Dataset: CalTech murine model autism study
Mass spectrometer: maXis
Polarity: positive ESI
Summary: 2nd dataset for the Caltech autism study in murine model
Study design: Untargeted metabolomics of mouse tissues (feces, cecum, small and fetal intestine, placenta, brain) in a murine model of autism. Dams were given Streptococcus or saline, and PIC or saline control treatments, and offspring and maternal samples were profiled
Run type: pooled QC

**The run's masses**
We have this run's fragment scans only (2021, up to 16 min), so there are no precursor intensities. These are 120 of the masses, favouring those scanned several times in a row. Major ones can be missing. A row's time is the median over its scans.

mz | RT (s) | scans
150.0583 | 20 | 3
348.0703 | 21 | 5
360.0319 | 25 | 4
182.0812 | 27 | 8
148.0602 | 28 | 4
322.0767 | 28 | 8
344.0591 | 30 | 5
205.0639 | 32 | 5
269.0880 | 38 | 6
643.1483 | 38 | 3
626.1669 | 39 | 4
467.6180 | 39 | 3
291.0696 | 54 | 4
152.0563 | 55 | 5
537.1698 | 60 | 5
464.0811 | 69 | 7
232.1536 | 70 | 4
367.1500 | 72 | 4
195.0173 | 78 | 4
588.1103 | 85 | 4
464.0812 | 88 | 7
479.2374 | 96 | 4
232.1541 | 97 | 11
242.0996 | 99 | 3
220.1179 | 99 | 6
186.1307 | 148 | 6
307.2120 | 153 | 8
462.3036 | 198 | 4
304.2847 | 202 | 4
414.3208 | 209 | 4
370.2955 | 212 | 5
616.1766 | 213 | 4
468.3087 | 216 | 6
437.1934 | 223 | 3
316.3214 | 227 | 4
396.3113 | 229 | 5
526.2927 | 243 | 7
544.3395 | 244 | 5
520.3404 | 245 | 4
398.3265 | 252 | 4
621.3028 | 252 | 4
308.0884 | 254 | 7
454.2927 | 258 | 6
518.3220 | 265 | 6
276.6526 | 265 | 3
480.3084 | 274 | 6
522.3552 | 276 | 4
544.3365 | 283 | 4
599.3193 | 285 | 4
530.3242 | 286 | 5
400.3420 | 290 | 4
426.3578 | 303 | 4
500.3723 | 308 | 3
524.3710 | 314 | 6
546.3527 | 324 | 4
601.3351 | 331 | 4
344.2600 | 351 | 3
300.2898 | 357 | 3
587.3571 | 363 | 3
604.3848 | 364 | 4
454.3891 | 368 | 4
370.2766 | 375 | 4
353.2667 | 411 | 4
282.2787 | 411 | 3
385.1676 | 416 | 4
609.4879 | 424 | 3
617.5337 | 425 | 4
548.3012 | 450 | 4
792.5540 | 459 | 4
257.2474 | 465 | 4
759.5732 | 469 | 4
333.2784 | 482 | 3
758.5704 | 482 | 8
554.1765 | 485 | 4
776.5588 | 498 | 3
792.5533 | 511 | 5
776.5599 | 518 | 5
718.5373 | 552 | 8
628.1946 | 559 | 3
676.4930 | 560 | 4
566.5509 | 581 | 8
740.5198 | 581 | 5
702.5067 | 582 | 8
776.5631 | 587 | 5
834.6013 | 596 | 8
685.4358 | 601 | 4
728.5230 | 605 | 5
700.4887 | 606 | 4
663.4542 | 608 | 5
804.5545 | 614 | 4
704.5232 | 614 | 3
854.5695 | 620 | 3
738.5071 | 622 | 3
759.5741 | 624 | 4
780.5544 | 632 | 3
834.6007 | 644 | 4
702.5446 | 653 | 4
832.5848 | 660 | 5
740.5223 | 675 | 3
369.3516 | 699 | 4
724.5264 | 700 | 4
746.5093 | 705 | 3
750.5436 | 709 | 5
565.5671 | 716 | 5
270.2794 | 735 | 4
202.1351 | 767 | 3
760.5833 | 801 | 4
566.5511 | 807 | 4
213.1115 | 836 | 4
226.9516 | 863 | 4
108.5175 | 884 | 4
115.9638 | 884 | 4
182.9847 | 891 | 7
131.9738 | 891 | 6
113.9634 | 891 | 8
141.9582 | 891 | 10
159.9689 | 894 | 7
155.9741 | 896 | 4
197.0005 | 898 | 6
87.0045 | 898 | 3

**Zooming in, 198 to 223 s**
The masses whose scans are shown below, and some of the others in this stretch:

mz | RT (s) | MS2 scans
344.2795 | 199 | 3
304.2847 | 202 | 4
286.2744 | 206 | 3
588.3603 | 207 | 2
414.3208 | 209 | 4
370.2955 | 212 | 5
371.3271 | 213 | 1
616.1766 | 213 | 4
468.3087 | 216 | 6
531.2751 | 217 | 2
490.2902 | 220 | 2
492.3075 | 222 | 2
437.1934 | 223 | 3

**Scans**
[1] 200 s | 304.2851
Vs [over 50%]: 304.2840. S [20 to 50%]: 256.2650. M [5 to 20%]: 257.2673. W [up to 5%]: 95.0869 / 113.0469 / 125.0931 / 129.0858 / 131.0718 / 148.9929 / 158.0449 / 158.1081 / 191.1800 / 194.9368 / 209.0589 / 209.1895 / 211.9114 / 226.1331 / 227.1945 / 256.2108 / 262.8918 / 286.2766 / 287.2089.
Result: Ion formula probably C17H38NO3+. This scan alone may not settle the call.

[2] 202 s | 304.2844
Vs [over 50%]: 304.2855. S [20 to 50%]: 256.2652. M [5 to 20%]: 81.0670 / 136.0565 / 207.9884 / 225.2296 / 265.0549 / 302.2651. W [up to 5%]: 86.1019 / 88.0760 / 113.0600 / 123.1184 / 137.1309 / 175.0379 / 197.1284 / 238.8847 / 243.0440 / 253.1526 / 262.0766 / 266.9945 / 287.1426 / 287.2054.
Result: Ion formula probably C17H38NO3+. This scan alone may not settle the call.

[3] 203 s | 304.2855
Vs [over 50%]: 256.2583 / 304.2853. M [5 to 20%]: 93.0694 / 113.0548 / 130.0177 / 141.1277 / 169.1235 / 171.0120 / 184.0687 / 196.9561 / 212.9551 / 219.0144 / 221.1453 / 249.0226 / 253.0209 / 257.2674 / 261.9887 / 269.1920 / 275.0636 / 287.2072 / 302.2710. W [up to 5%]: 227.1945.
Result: Ion formula probably C17H38NO3+. This scan alone may not settle the call.

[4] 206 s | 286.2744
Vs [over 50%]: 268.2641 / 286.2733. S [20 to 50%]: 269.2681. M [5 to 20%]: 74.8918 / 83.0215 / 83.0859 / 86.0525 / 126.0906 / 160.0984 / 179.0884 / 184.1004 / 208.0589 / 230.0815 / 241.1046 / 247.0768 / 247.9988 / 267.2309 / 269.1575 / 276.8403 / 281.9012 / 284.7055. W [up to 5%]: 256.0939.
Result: Ion formula probably C17H36NO2+. (p = 0.85).
Assigned peaks: 286.2733 C17H36NO2+ precursor | 268.2641 C17H34NO+ (loss of H2O) | 126.0906 C7H12NO+ | 83.0859 C6H11+
Candidates for C17H35NO2 [M+H]+, with the chance of each: 0.08 3-dehydro-15-methylhexadecasphinganine, CC(C)CCCCCCCCCCCC(=O)C(N)CO | 0.92 something else

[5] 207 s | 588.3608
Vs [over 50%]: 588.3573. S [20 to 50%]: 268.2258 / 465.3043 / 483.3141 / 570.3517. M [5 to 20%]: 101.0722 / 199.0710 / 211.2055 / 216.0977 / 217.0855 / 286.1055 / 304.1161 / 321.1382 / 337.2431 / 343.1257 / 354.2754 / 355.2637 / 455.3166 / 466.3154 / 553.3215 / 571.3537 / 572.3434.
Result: Likely formula C27H49N5O9 ([M+H]+, ion C27H50N5O9+). (p = 0.77).
Assigned peaks: 588.3573 C27H50N5O9+ precursor | 553.3215 C27H45N4O8+ (loss of H2O + NH3) | 355.2637 C24H35O2+ | 354.2754 C19H36N3O3+ | 337.2431 C14H33N4O5+ | 321.1382 C23H17N2+ | 268.2258 C16H30NO2+ | 217.0855 C13H13O3+ | 216.0977 C8H14N3O4+ | 211.2055 C14H27O+ | 199.0710 C8H11N2O4+
Candidates for C27H49N5O9 [M+H]+, with the chance of each: 0.10 CCCCCCCCCCCCCC(=O)NCC(=O)NC(CO)C(=O)NC(CCC(N)=O)C(=O)NC(CO)C(=O)O (in silico) | 0.90 something else

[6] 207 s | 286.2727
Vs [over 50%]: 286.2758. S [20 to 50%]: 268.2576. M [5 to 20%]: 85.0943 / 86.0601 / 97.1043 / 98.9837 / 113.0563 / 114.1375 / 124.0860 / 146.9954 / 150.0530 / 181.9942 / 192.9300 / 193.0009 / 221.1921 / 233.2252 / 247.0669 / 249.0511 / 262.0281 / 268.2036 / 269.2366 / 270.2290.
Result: Small ions: 86.0601 C4H8NO+.

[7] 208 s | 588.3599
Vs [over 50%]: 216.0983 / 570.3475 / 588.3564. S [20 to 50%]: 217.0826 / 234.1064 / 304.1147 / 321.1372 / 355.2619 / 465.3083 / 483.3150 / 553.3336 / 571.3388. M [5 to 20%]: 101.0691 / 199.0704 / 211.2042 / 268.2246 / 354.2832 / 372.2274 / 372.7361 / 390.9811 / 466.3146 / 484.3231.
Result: Likely formula C27H49N5O9 ([M+H]+, ion C27H50N5O9+). (p = 0.76).
Assigned peaks: 588.3564 C27H50N5O9+ precursor | 570.3475 C27H48N5O8+ (loss of H2O) | 484.3231 C21H46N3O9+ | 483.3150 C24H43N4O6+ | 355.2619 C24H35O2+ | 321.1372 C23H17N2+ | 216.0983 C8H14N3O4+ | 199.0704 C8H11N2O4+
Candidates for C27H49N5O9 [M+H]+, with the chance of each: 0.10 CCCCCCCCCCCCCC(=O)NCC(=O)NC(CO)C(=O)NC(CCC(N)=O)C(=O)NC(CO)C(=O)O (in silico) | 0.90 something else

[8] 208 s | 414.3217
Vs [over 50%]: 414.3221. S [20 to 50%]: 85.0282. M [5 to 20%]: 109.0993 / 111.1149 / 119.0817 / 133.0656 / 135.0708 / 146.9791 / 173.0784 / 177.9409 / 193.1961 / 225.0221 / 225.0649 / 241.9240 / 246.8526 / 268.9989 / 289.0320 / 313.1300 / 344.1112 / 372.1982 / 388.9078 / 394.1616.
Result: Ion formula probably C23H44NO5+.

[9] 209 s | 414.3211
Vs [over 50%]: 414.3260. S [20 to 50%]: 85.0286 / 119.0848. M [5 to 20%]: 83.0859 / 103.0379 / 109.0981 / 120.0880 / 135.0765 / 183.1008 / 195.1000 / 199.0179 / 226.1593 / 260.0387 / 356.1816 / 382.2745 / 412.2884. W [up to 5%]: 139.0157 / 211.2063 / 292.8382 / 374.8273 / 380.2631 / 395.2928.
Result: Small ions: 119.0848 C9H11+, 85.0286 C4H5O2+, 83.0859 C6H11+.

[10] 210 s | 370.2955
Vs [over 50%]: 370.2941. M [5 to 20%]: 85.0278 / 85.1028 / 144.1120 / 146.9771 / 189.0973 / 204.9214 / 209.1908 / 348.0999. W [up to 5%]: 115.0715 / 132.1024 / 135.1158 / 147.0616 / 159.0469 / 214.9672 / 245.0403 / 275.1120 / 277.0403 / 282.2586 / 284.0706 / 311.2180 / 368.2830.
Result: Ion formula probably C21H40NO4+.

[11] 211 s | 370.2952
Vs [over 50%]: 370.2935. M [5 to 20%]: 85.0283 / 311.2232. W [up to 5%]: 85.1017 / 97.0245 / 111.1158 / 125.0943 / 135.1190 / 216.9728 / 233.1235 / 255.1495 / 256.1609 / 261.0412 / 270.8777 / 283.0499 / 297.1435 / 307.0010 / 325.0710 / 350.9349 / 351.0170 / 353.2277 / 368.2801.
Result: Ion formula C21H40NO4+; adduct and structure open.

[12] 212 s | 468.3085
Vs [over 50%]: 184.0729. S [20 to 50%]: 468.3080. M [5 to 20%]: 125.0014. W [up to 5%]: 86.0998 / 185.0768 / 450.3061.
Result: Ion formula C22H47NO7P+; adduct and structure open. (p = 1.00).
Assigned peaks: 468.3080 C22H47NO7P+ precursor | 184.0729 C5H15NO4P+

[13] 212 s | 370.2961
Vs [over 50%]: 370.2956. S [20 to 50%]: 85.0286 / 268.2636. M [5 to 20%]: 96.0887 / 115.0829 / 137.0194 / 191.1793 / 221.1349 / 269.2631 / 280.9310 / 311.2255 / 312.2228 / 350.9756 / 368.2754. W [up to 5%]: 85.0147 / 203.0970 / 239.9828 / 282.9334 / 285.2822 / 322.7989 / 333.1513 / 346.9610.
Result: Ion formula C21H40NO4+; adduct and structure open. This scan alone may not settle the call.

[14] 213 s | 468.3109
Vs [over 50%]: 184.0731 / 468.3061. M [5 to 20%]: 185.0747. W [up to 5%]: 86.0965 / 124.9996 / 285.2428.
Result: Ion formula C22H47NO7P+; adduct and structure open. (p = 1.00).
Assigned peaks: 468.3061 C22H47NO7P+ precursor | 184.0731 C5H15NO4P+ | 124.9996 C2H6O4P+ | 86.0965 C5H12N+

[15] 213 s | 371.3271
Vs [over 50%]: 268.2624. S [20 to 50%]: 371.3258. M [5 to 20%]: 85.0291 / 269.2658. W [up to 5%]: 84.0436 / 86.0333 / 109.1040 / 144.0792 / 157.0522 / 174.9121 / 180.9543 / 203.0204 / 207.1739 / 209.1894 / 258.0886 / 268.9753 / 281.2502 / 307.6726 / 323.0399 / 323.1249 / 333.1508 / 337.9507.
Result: Ion formula probably C21H43N2O3+. This scan alone may not settle the call. (p = 0.80).
Assigned peaks: 371.3258 C21H43N2O3+ precursor | 268.2624 C17H34NO+ | 85.0291 C4H5O2+

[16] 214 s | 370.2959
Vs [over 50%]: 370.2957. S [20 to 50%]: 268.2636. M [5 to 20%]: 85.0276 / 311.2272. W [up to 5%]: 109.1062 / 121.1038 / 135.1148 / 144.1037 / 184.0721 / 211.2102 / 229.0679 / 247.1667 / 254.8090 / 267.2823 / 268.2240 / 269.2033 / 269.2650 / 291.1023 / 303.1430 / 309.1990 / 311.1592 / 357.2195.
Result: Ion formula C21H40NO4+; adduct and structure open. This scan alone may not settle the call. (p = 0.95).
Assigned peaks: 370.2957 C21H40NO4+ precursor | 268.2636 C17H34NO+ | 85.0276 C4H5O2+

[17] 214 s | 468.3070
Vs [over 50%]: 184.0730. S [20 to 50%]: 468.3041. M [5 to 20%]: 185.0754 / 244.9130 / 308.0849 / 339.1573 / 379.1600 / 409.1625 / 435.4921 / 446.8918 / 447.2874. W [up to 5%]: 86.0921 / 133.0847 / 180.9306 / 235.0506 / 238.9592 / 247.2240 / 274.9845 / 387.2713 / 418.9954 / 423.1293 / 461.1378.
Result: Ion formula probably C22H47NO7P+. (p = 0.68).
Assigned peaks: 468.3041 C22H47NO7P+ precursor | 339.1573 C14H28O7P+ | 184.0730 C5H15NO4P+

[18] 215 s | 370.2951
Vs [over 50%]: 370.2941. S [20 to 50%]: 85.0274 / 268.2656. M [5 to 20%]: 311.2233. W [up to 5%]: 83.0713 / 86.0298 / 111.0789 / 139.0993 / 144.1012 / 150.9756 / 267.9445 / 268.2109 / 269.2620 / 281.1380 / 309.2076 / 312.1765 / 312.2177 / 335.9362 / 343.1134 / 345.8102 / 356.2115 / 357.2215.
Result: [M+H]+ of CAR 14:1, C21H39NO4 (rule-based lipid annotation).
Assigned peaks: 370.2941 C21H40NO4+ precursor | 312.2177 C17H30NO4+ (loss of C4H10) | 144.1012 C7H14NO2+ | 85.0274 C4H5O2+

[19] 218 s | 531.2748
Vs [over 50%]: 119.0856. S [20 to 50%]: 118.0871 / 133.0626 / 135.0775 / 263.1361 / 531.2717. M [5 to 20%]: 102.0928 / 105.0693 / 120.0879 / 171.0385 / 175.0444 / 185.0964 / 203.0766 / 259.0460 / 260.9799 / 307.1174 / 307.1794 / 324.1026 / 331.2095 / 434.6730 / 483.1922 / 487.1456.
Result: Ion formula probably C34H35N4O2+.

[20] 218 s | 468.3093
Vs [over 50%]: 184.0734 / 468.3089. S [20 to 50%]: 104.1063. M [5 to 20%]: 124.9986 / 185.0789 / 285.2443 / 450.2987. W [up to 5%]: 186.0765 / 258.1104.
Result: Fragments are those of a lysophosphatidylcholine. Mass fits LPC 14:0, C22H46NO7P, as [M+H]+. The spectrum gives chain length, not branching or attachment site.
Assigned peaks: 468.3089 C22H47NO7P+ precursor | 450.2987 C22H45NO6P+ (loss of H2O) | 258.1104 C8H21NO6P+ | 184.0734 C5H15NO4P+ | 124.9986 C2H6O4P+ | 104.1063 C5H14NO+

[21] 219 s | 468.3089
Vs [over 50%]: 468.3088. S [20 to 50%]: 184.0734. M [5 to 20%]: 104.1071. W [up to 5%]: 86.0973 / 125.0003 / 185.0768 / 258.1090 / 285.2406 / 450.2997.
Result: LPC 14:0, C22H46NO7P, [M+H]+; lysophosphatidylcholine by its class-specific fragments. Branching and the place of the chain on the backbone are not determined.
Assigned peaks: 468.3088 C22H47NO7P+ precursor | 258.1090 C8H21NO6P+ | 184.0734 C5H15NO4P+ | 125.0003 C2H6O4P+ | 104.1071 C5H14NO+

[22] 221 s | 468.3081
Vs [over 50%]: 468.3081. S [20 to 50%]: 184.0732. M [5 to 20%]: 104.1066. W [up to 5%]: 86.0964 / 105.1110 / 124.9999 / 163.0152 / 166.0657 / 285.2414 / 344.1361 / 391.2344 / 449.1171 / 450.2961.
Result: lysophosphatidylcholine; LPC 14:0; C22H46NO7P; [M+H]+. The spectrum gives chain length, not branching or attachment site.
Assigned peaks: 468.3081 C22H47NO7P+ precursor | 450.2961 C22H45NO6P+ (loss of H2O) | 285.2414 C17H33O3+ | 184.0732 C5H15NO4P+ | 124.9999 C2H6O4P+ | 104.1066 C5H14NO+ | 86.0964 C5H12N+

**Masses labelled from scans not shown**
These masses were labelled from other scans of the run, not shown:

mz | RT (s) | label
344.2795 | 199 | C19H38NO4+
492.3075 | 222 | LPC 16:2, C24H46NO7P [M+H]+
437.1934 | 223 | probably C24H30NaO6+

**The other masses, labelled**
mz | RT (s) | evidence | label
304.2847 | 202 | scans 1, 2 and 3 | tentatively C17H38NO3+
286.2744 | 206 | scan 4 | tentatively C17H36NO2+
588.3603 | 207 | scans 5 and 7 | probably C27H49N5O9 [M+H]+
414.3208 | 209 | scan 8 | tentatively C23H44NO5+
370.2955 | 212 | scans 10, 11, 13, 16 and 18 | CAR 14:1, C21H39NO4 [M+H]+
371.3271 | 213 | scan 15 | tentatively C21H43N2O3+
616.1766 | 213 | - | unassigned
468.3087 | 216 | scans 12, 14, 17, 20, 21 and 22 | LPC 14:0, C22H46NO7P [M+H]+
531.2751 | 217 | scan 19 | tentatively C34H35N4O2+
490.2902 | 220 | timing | probably [M+Na]+ of the molecule that gives 468.3087 (LPC 14:0)

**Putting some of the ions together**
- At 216 s, 2 masses probably come from one molecule, LPC 14:0 (C22H46NO7P): 468.3087 [M+H]+ and 490.2902 [M+Na]+.